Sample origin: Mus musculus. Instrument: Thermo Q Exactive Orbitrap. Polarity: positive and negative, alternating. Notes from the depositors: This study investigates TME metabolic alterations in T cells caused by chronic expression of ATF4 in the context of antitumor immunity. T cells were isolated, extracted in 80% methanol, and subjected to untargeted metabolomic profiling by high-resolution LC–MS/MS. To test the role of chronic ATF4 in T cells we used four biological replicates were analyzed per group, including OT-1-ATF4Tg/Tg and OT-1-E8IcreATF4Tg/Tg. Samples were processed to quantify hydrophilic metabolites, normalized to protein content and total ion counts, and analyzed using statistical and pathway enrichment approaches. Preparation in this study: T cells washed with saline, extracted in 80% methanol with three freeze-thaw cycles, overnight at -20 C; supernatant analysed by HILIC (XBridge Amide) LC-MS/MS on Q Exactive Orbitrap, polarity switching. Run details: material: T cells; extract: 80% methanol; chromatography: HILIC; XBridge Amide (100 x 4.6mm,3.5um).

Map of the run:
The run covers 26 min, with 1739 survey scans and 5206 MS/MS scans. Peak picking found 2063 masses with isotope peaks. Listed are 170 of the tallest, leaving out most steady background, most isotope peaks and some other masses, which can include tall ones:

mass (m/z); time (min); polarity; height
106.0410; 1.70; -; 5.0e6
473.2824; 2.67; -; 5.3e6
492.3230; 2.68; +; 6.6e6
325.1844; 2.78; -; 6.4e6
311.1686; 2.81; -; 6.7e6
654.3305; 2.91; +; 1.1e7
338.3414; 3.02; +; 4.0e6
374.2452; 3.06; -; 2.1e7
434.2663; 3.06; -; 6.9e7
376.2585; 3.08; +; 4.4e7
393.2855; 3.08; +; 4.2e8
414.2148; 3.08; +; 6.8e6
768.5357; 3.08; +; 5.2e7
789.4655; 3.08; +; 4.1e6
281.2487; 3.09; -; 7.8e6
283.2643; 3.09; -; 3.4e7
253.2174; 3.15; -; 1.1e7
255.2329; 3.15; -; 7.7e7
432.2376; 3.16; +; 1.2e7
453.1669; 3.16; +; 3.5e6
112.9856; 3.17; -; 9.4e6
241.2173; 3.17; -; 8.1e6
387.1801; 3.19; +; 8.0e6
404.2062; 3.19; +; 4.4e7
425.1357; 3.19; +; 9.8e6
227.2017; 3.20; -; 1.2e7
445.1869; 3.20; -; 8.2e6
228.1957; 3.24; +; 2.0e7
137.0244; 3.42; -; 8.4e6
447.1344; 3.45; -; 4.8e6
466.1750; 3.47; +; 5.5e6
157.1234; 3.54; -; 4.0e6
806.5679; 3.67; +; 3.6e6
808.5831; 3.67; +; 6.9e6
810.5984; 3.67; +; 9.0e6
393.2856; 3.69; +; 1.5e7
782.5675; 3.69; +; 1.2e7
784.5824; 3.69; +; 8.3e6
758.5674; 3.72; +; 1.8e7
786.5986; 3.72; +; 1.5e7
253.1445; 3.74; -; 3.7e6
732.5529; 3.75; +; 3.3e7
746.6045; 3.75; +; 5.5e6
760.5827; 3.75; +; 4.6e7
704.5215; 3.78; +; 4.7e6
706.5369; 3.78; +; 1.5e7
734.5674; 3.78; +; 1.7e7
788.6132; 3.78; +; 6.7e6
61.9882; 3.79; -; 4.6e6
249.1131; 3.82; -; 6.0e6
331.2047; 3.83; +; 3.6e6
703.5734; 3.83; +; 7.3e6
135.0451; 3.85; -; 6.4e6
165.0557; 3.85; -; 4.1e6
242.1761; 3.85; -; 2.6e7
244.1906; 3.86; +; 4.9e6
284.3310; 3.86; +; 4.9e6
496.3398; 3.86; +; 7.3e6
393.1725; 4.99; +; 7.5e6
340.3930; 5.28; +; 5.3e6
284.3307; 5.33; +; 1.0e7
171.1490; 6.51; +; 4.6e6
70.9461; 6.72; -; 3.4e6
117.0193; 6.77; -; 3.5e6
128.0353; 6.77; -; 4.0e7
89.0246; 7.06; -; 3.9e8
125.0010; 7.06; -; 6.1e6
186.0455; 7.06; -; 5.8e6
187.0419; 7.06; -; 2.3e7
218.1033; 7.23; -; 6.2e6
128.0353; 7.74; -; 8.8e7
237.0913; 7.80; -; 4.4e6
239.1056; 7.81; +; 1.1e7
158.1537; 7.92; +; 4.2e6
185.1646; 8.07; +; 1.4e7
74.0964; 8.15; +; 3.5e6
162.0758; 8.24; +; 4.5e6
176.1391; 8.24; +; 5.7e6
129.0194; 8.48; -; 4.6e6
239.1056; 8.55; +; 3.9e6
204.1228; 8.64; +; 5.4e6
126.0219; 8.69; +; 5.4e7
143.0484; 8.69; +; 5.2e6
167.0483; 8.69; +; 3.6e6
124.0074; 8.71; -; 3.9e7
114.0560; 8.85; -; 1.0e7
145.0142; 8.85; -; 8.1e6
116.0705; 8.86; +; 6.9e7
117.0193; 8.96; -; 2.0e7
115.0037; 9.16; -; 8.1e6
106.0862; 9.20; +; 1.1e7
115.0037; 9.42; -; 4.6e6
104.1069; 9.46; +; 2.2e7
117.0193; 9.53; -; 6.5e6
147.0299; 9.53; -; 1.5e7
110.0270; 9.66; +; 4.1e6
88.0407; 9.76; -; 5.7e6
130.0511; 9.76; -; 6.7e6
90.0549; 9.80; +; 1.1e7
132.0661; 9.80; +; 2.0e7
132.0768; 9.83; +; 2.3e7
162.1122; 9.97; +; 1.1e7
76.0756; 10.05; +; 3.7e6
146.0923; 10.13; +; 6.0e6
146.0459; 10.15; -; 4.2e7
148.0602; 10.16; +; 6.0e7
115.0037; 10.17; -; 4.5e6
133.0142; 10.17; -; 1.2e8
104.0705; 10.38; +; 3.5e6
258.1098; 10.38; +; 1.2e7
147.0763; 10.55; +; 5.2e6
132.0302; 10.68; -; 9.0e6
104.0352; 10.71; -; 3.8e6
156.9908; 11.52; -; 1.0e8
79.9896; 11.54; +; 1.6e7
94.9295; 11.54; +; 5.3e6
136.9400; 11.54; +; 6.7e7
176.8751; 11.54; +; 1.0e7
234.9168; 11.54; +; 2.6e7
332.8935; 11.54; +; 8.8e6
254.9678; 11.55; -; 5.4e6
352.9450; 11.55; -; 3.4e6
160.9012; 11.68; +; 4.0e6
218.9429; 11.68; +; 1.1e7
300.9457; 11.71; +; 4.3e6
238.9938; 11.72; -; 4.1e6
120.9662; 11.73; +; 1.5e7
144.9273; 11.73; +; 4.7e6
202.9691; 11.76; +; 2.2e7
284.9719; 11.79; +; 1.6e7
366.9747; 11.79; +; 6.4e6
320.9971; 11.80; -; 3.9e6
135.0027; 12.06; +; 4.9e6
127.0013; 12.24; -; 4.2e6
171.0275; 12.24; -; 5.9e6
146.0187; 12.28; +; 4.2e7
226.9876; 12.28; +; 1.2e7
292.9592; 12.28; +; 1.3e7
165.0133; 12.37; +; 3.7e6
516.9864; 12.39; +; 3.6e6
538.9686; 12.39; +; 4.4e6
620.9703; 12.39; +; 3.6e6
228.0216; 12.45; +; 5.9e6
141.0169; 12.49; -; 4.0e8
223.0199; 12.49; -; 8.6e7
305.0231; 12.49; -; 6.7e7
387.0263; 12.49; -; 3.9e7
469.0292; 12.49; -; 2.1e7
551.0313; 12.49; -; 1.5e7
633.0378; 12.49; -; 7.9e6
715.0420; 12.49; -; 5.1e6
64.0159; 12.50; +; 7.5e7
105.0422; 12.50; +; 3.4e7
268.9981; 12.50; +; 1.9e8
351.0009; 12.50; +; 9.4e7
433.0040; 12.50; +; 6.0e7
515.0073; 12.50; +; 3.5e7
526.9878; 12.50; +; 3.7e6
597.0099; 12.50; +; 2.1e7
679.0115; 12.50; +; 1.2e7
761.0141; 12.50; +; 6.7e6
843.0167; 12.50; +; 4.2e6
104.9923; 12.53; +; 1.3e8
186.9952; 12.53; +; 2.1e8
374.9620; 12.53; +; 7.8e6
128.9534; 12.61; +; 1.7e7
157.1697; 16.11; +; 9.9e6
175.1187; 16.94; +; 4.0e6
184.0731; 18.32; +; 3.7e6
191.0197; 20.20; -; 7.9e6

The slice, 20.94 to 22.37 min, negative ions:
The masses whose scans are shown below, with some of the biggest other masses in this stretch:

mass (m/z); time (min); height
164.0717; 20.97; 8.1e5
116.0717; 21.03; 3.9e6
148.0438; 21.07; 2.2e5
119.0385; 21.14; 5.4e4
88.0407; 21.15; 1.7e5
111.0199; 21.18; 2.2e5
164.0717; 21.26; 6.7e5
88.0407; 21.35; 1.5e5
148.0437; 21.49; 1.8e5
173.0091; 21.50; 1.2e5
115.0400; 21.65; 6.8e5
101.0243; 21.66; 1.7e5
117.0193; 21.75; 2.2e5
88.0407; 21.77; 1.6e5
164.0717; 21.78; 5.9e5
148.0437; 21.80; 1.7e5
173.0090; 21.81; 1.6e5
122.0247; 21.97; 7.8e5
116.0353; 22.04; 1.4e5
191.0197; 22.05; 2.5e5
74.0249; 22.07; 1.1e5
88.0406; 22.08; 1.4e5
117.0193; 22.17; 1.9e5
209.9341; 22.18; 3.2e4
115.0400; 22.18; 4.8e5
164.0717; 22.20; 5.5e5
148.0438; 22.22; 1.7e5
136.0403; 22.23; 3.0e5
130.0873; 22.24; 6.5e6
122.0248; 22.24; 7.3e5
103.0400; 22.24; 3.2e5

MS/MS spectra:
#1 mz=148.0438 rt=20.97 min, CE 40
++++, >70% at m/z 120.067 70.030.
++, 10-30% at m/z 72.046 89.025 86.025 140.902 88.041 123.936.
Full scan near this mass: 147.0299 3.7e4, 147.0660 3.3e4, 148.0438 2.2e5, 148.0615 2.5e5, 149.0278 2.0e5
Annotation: The ion is C5H10NO2S-. Some main peaks are unassigned, so the spectrum may be mixed. The spectrum may be mixed.

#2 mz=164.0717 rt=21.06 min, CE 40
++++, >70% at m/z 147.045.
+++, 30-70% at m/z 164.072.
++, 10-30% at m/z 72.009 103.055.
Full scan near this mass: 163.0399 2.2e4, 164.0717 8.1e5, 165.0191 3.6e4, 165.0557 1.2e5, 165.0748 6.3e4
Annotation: [M-H]- of C9H11NO2, probably Phenylalanine, NC(Cc1ccccc1)C(=O)O. Confidence 0.75. Class: Carboxylic acids and derivatives.
Assigned peaks: m/z 164.072 C9H10NO2- (precursor); m/z 147.045 C9H7O2-; m/z 103.055 C8H7-; m/z 72.009 C2H2NO2-
Possible structures for C9H11NO2 [M-H]- (probability): Phenylalanine, NC(Cc1ccccc1)C(=O)O: 75%; not listed: 25%

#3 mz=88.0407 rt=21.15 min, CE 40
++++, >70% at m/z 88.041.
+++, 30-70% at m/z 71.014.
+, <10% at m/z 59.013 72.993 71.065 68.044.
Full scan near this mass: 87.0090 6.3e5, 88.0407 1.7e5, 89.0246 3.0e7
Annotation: C3H6NO2-; most likely C3H7NO2 as [M-H]-. No structure assigned. Confidence 0.78.
Assigned peaks: m/z 88.041 C3H6NO2- (precursor); m/z 71.014 C3H3O2-; m/z 59.013 C2H3O2-
Possible structures for C3H7NO2 [M-H]- (probability): Alanine, CC(N)C(=O)O: 27%; beta-Alanine, NCCC(=O)O: 7%; not listed: 66%

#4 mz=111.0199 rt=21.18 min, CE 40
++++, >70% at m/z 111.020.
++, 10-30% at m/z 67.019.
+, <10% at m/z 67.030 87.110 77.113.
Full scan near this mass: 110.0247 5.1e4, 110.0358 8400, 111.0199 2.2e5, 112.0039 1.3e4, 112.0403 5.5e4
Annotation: The ion is C4H3N2O2-.

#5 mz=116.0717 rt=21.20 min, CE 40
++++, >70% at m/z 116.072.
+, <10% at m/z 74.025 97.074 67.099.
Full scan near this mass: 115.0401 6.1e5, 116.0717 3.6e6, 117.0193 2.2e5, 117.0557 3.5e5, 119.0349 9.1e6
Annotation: The ion is C5H10NO2-.

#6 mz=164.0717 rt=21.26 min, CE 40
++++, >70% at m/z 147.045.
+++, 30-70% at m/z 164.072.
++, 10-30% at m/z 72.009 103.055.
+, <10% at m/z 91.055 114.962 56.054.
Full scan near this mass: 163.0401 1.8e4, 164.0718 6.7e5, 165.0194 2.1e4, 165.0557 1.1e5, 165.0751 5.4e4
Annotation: [M-H]- of C9H11NO2, probably Phenylalanine, NC(Cc1ccccc1)C(=O)O. Confidence 0.74. Class: Carboxylic acids and derivatives.
Assigned peaks: m/z 164.072 C9H10NO2- (precursor); m/z 147.045 C9H7O2-; m/z 103.055 C8H7-; m/z 91.055 C7H7- (*Cc1ccccc1); m/z 72.009 C2H2NO2-
Possible structures for C9H11NO2 [M-H]- (probability): Phenylalanine, NC(Cc1ccccc1)C(=O)O: 74%; not listed: 26%

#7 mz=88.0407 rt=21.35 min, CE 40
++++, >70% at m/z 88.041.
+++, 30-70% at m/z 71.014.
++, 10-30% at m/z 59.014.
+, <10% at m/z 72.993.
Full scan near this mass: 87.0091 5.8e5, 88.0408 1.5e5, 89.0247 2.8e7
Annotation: C3H6NO2-; most likely C3H7NO2 as [M-H]-. No structure assigned. Confidence 0.79.
Assigned peaks: m/z 88.041 C3H6NO2- (precursor); m/z 71.014 C3H3O2-; m/z 59.014 C2H3O2-
Possible structures for C3H7NO2 [M-H]- (probability): Alanine, CC(N)C(=O)O: 27%; beta-Alanine, NCCC(=O)O: 7%; not listed: 66%

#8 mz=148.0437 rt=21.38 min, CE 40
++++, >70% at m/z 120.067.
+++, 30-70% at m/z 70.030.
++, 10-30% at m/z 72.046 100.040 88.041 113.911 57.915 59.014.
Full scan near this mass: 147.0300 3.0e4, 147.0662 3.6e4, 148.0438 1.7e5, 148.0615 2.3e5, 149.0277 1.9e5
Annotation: The ion is C5H10NO2S-. Confidence 0.94. The spectrum may be mixed.
Assigned peaks: m/z 100.040 C4H6NO2-; m/z 88.041 C3H6NO2-; m/z 72.046 C3H6NO-; m/z 70.030 C3H4NO-; m/z 59.014 C2H3O2-

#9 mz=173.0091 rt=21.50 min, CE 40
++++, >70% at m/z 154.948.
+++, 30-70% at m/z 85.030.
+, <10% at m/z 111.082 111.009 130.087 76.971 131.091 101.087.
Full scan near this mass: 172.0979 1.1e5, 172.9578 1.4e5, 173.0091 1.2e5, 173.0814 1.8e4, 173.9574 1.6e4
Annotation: The ion is C6H5O6-. Some main peaks are unassigned, so the spectrum may be mixed. The spectrum may be mixed.

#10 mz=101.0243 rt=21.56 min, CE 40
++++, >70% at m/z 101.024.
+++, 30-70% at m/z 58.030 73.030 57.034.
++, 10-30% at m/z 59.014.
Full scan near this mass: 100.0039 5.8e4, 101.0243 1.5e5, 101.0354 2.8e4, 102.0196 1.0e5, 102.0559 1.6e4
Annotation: The ion is C4H5O3-. Confidence 1.00.
Assigned peaks: m/z 101.024 C4H5O3- (precursor); m/z 73.030 C3H5O2-; m/z 59.014 C2H3O2-; m/z 57.034 C3H5O-

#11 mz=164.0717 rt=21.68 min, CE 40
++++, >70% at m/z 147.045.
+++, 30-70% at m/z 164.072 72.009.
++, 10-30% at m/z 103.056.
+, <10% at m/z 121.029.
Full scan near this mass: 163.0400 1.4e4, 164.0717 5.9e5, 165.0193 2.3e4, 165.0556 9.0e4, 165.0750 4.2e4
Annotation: [M-H]- of C9H11NO2, probably Phenylalanine, NC(Cc1ccccc1)C(=O)O. Confidence 0.75. Class: Carboxylic acids and derivatives.
Assigned peaks: m/z 164.072 C9H10NO2- (precursor); m/z 147.045 C9H7O2-; m/z 103.056 C8H7-; m/z 72.009 C2H2NO2-
Possible structures for C9H11NO2 [M-H]- (probability): Phenylalanine, NC(Cc1ccccc1)C(=O)O: 75%; not listed: 25%

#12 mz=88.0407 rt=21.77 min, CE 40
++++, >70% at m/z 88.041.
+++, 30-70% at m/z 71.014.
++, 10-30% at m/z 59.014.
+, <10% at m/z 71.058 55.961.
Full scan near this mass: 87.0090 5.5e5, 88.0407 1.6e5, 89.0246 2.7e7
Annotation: Ion formula probably C3H6NO2-. Confidence 0.81.
Assigned peaks: m/z 88.041 C3H6NO2- (precursor); m/z 71.014 C3H3O2-; m/z 59.014 C2H3O2-

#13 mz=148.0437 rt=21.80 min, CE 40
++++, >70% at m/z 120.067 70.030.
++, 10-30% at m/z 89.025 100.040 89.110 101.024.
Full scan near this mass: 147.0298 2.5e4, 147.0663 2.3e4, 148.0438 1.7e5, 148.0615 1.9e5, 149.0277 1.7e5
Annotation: The ion is C5H10NO2S-. This scan alone may not settle the call. Some main peaks are unassigned, so the spectrum may be mixed. The spectrum may be mixed.

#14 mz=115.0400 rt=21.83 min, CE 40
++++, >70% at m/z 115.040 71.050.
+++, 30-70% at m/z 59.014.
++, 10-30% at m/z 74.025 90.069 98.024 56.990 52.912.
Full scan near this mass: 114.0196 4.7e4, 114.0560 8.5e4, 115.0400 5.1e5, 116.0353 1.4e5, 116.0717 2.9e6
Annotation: The ion is C5H7O3-. This scan alone may not settle the call. Confidence 0.97.
Assigned peaks: m/z 115.040 C5H7O3- (precursor); m/z 71.050 C4H7O-; m/z 59.014 C2H3O2-

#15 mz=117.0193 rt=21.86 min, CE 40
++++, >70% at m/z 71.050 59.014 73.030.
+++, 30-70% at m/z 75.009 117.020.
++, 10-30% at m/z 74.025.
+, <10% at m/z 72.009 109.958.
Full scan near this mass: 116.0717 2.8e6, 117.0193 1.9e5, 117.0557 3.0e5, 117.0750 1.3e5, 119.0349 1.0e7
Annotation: The ion is C4H5O4-. Confidence 1.00. The spectrum may be mixed.
Assigned peaks: m/z 117.020 C4H5O4- (precursor); m/z 75.009 C2H3O3-; m/z 73.030 C3H5O2-; m/z 59.014 C2H3O2-

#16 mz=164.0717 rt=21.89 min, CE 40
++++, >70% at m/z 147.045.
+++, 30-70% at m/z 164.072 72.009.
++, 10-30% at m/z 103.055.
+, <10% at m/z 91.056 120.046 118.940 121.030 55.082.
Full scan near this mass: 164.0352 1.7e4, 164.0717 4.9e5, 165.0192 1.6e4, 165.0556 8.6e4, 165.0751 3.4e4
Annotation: [M-H]- of C9H11NO2, probably Phenylalanine, NC(Cc1ccccc1)C(=O)O. Confidence 0.74. Class: Carboxylic acids and derivatives.
Assigned peaks: m/z 164.072 C9H10NO2- (precursor); m/z 147.045 C9H7O2-; m/z 121.030 C7H5O2-; m/z 120.046 C7H6NO-; m/z 103.055 C8H7-; m/z 91.056 C7H7- (*Cc1ccccc1); m/z 72.009 C2H2NO2-
Possible structures for C9H11NO2 [M-H]- (probability): Phenylalanine, NC(Cc1ccccc1)C(=O)O: 74%; not listed: 26%

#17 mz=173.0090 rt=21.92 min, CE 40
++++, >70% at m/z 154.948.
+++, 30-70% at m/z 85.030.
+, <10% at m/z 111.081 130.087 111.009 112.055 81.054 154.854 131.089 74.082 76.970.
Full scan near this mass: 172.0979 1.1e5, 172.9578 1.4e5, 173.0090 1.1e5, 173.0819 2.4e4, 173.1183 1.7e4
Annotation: The ion is C6H5O6-. This scan alone may not settle the call. Some main peaks are unassigned, so the spectrum may be mixed. The spectrum may be mixed.

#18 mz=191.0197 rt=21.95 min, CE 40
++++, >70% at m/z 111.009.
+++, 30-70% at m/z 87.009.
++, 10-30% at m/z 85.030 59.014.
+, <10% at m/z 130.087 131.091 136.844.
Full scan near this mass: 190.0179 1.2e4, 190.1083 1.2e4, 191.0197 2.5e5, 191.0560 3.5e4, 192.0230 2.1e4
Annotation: [M-H]- of C6H8O7, probably Citric acid, O=C(O)CC(O)(CC(=O)O)C(=O)O. Confidence 0.79. Class: Carboxylic acids and derivatives.
Assigned peaks: m/z 111.009 C5H3O3-; m/z 87.009 C3H3O3-; m/z 85.030 C4H5O2-; m/z 59.014 C2H3O2- acetate or sugar cross-ring ion
Possible structures for C6H8O7 [M-H]- (probability): Citric acid, O=C(O)CC(O)(CC(=O)O)C(=O)O: 79%; not listed: 21%

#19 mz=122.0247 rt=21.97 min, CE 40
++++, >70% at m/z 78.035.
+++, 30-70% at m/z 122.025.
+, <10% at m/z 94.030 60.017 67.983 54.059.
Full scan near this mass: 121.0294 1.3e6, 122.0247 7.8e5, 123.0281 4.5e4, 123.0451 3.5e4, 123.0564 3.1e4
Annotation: Formula candidates: C6H4NO2- 0.83. The first would be C6H5NO2 as [M-H]-. Under C6H4NO2-: assigned product ions: 94.030 C5H4NO-, 78.035 C5H4N-. Neutral losses: CO2 to 78.035.

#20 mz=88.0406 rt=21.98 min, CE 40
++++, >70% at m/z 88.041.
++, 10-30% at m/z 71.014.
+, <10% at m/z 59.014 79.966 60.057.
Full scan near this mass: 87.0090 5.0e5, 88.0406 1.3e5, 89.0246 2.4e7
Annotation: C3H6NO2-; most likely C3H7NO2 as [M-H]-. No structure assigned. Confidence 0.78.
Assigned peaks: m/z 88.041 C3H6NO2- (precursor); m/z 71.014 C3H3O2-; m/z 59.014 C2H3O2-
Possible structures for C3H7NO2 [M-H]- (probability): beta-Alanine, NCCC(=O)O: 11%; not listed: 89%

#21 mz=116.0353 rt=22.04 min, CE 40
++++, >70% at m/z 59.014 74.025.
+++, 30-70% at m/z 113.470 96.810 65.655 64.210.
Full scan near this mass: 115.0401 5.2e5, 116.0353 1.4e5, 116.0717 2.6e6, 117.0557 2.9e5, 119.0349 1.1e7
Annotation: Ion formula probably C4H6NO3-. The spectrum may be mixed.

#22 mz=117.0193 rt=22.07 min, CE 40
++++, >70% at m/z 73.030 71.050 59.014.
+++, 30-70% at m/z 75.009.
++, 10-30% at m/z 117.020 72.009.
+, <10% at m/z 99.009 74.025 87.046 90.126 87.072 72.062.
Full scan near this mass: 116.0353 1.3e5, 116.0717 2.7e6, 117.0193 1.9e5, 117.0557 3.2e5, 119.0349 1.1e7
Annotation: The ion is C4H5O4-. Confidence 1.00.
Assigned peaks: m/z 117.020 C4H5O4- (precursor); m/z 99.009 C4H3O3-; m/z 75.009 C2H3O3-; m/z 73.030 C3H5O2-; m/z 59.014 C2H3O2-

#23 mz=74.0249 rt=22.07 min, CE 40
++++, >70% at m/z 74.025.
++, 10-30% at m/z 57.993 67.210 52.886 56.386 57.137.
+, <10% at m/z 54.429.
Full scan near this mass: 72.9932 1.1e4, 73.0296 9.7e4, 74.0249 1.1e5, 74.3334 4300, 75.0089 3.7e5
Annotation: Ion formula probably C2H4NO2-. May be an in-source fragment.

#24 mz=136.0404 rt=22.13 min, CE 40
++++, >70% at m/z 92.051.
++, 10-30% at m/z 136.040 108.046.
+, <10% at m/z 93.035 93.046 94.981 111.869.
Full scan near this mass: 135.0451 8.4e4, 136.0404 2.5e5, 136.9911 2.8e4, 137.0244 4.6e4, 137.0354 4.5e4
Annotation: C7H6NO2-; most likely C7H7NO2 as [M-H]-. No structure assigned. Confidence 0.98.
Assigned peaks: m/z 136.040 C7H6NO2- (precursor); m/z 108.046 C6H6NO-; m/z 93.035 C6H5O-; m/z 92.051 C6H6N-
Possible structures for C7H7NO2 [M-H]- (probability): 2-Aminobenzoic acid, Nc1ccccc1C(=O)O: 5%; N-hydroxy-N-phenylformamide, O=CN(O)c1ccccc1: 3%; 4-aminobenzoic acid, Nc1ccc(C(=O)O)cc1: 3%; not listed: 89%

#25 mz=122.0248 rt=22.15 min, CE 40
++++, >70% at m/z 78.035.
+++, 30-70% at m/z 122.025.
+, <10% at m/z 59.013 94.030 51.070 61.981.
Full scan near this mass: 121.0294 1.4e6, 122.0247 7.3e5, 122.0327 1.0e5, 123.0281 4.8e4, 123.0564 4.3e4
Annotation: Formula candidates: C6H4NO2- 0.72. The first would be C6H5NO2 as [M-H]-. Under C6H4NO2-: fragments: 94.030 C5H4NO-, 78.035 C5H4N-. Neutral losses: CO2 to 78.035.

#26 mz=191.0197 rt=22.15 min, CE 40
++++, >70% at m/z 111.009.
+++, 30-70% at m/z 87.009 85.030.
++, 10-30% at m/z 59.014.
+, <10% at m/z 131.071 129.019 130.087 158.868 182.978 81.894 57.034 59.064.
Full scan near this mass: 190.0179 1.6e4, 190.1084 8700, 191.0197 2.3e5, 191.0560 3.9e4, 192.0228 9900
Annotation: [M-H]- of Citric acid (C6H8O7); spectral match. O=C(O)CC(O)(CC(=O)O)C(=O)O. Compound class: Organic acids and derivatives / Carboxylic acids and derivatives.
Assigned peaks: m/z 129.019 C5H5O4-; m/z 111.009 C5H3O3-; m/z 87.009 C3H3O3-; m/z 85.030 C4H5O2-; m/z 59.014 C2H3O2- acetate or sugar cross-ring ion; m/z 57.034 C3H5O-

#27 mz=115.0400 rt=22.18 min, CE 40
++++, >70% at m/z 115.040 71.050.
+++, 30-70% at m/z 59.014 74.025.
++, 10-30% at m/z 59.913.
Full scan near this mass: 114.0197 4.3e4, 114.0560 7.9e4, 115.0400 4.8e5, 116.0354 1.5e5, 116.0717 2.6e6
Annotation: The ion is C5H7O3-. Confidence 1.00.
Assigned peaks: m/z 115.040 C5H7O3- (precursor); m/z 71.050 C4H7O-; m/z 59.014 C2H3O2-

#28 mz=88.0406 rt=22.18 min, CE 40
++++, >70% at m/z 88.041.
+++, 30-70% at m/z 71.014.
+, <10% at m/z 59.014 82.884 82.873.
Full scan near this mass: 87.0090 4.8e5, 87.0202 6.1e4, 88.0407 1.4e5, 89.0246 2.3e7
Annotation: C3H6NO2-; most likely C3H7NO2 as [M-H]-. No structure assigned. Confidence 0.90.
Assigned peaks: m/z 88.041 C3H6NO2- (precursor); m/z 71.014 C3H3O2-; m/z 59.014 C2H3O2-
Possible structures for C3H7NO2 [M-H]- (probability): beta-Alanine, NCCC(=O)O: 11%; not listed: 89%

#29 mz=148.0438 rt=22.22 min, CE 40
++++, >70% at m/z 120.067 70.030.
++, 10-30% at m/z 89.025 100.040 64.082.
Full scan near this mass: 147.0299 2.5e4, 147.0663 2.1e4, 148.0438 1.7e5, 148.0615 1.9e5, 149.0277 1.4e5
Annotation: The ion is C5H10NO2S-. Some main peaks are unassigned, so the spectrum may be mixed. The spectrum may be mixed.

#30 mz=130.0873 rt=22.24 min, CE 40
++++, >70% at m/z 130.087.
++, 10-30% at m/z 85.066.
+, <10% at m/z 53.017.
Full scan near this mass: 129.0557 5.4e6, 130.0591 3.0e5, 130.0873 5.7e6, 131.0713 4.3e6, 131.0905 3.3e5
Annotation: The ion is C6H12NO2-. This scan alone may not settle the call. Confidence 0.97.
Assigned peaks: m/z 130.087 C6H12NO2- (precursor); m/z 85.066 C5H9O-

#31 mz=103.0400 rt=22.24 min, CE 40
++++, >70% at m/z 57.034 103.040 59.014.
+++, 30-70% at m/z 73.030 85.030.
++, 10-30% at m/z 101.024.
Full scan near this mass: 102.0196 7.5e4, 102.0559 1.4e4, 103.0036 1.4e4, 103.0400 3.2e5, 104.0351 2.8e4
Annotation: The ion is C4H7O3-. Confidence 1.00.
Assigned peaks: m/z 103.040 C4H7O3- (precursor); m/z 85.030 C4H5O2-; m/z 73.030 C3H5O2-; m/z 59.014 C2H3O2-; m/z 57.034 C3H5O-

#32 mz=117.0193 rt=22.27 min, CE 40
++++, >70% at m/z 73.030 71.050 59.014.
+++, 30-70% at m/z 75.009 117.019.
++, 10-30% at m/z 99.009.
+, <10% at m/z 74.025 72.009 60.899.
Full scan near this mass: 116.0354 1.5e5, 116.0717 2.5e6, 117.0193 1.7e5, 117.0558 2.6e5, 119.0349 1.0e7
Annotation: The ion is C4H5O4-. Confidence 1.00.
Assigned peaks: m/z 117.019 C4H5O4- (precursor); m/z 99.009 C4H3O3-; m/z 75.009 C2H3O3-; m/z 73.030 C3H5O2-; m/z 59.014 C2H3O2-

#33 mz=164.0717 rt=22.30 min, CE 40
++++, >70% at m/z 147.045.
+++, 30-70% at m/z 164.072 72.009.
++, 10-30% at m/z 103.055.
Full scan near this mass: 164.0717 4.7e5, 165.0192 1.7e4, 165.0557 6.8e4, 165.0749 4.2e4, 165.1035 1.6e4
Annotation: [M-H]- of C9H11NO2, probably Phenylalanine, NC(Cc1ccccc1)C(=O)O. Confidence 0.75. Class: Carboxylic acids and derivatives.
Assigned peaks: m/z 164.072 C9H10NO2- (precursor); m/z 147.045 C9H7O2-; m/z 103.055 C8H7-; m/z 72.009 C2H2NO2-
Possible structures for C9H11NO2 [M-H]- (probability): Phenylalanine, NC(Cc1ccccc1)C(=O)O: 75%; not listed: 25%

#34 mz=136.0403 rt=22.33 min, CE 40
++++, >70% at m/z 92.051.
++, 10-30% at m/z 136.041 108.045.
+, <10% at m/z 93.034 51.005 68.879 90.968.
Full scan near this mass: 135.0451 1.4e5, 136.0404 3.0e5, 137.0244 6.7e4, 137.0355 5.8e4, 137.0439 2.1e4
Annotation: C7H6NO2-; most likely C7H7NO2 as [M-H]-. No structure assigned. Confidence 0.98.
Assigned peaks: m/z 136.041 C7H6NO2- (precursor); m/z 108.045 C6H6NO-; m/z 93.034 C6H5O-; m/z 92.051 C6H6N-
Possible structures for C7H7NO2 [M-H]- (probability): 2-Aminobenzoic acid, Nc1ccccc1C(=O)O: 5%; N-hydroxy-N-phenylformamide, O=CN(O)c1ccccc1: 3%; 4-aminobenzoic acid, Nc1ccc(C(=O)O)cc1: 3%; not listed: 89%

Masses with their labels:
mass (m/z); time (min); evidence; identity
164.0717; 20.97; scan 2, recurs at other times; likely Phenylalanine, C9H11NO2 [M-H]- (perhaps background, or a peak's tail)
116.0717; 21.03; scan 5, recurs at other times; probably C5H10NO2- (perhaps background, or a peak's tail)
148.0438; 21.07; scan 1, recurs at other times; probably C5H10NO2S- (the spectrum may be mixed) (perhaps background, or a peak's tail)
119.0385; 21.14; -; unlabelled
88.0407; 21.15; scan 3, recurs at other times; probably C3H7NO2 [M-H]- (perhaps background, or a peak's tail)
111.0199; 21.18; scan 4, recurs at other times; probably C4H3N2O2- (perhaps background, or a peak's tail)
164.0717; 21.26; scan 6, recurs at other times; likely Phenylalanine, C9H11NO2 [M-H]- (perhaps background, or a peak's tail)
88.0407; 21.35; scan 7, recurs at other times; probably C3H7NO2 [M-H]- (perhaps background, or a peak's tail)
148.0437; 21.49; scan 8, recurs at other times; C5H10NO2S- (the spectrum may be mixed) (perhaps background, or a peak's tail)
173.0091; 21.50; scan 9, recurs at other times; probably C6H5O6- (the spectrum may be mixed) (perhaps background, or a peak's tail)
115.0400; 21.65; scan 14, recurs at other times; probably C5H7O3- (perhaps background, or a peak's tail)
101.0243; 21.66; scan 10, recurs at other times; C4H5O3- (perhaps background, or a peak's tail)
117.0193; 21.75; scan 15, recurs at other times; C4H5O4- (the spectrum may be mixed) (perhaps background, or a peak's tail)
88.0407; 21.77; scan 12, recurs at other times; tentatively C3H6NO2- (perhaps background, or a peak's tail)
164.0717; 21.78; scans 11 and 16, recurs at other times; likely Phenylalanine, C9H11NO2 [M-H]- (perhaps background, or a peak's tail)
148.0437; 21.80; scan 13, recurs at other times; probably C5H10NO2S- (the spectrum may be mixed) (perhaps background, or a peak's tail)
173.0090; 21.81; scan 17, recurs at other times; probably C6H5O6- (the spectrum may be mixed) (perhaps background, or a peak's tail)
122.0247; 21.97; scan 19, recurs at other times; unlabelled (perhaps background, or a peak's tail)
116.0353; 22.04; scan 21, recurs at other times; tentatively C4H6NO3- (the spectrum may be mixed) (perhaps background, or a peak's tail)
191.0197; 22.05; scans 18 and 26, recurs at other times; likely Citric acid, C6H8O7 [M-H]- (perhaps background, or a peak's tail)
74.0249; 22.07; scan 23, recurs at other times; tentatively C2H4NO2- (perhaps background, or a peak's tail)
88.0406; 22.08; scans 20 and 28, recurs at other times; probably C3H7NO2 [M-H]- (perhaps background, or a peak's tail)
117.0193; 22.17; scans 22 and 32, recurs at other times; C4H5O4- (perhaps background, or a peak's tail)
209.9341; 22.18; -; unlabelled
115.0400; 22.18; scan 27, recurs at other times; C5H7O3- (perhaps background, or a peak's tail)
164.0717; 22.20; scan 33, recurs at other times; likely Phenylalanine, C9H11NO2 [M-H]- (perhaps background, or a peak's tail)
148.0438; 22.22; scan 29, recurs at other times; probably C5H10NO2S- (the spectrum may be mixed) (perhaps background, or a peak's tail)
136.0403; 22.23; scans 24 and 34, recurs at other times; probably C7H7NO2 [M-H]- (perhaps background, or a peak's tail)
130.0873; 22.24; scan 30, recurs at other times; probably C6H12NO2- (perhaps background, or a peak's tail)
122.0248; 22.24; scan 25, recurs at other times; unlabelled (perhaps background, or a peak's tail)
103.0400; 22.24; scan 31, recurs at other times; C4H7O3- (perhaps background, or a peak's tail)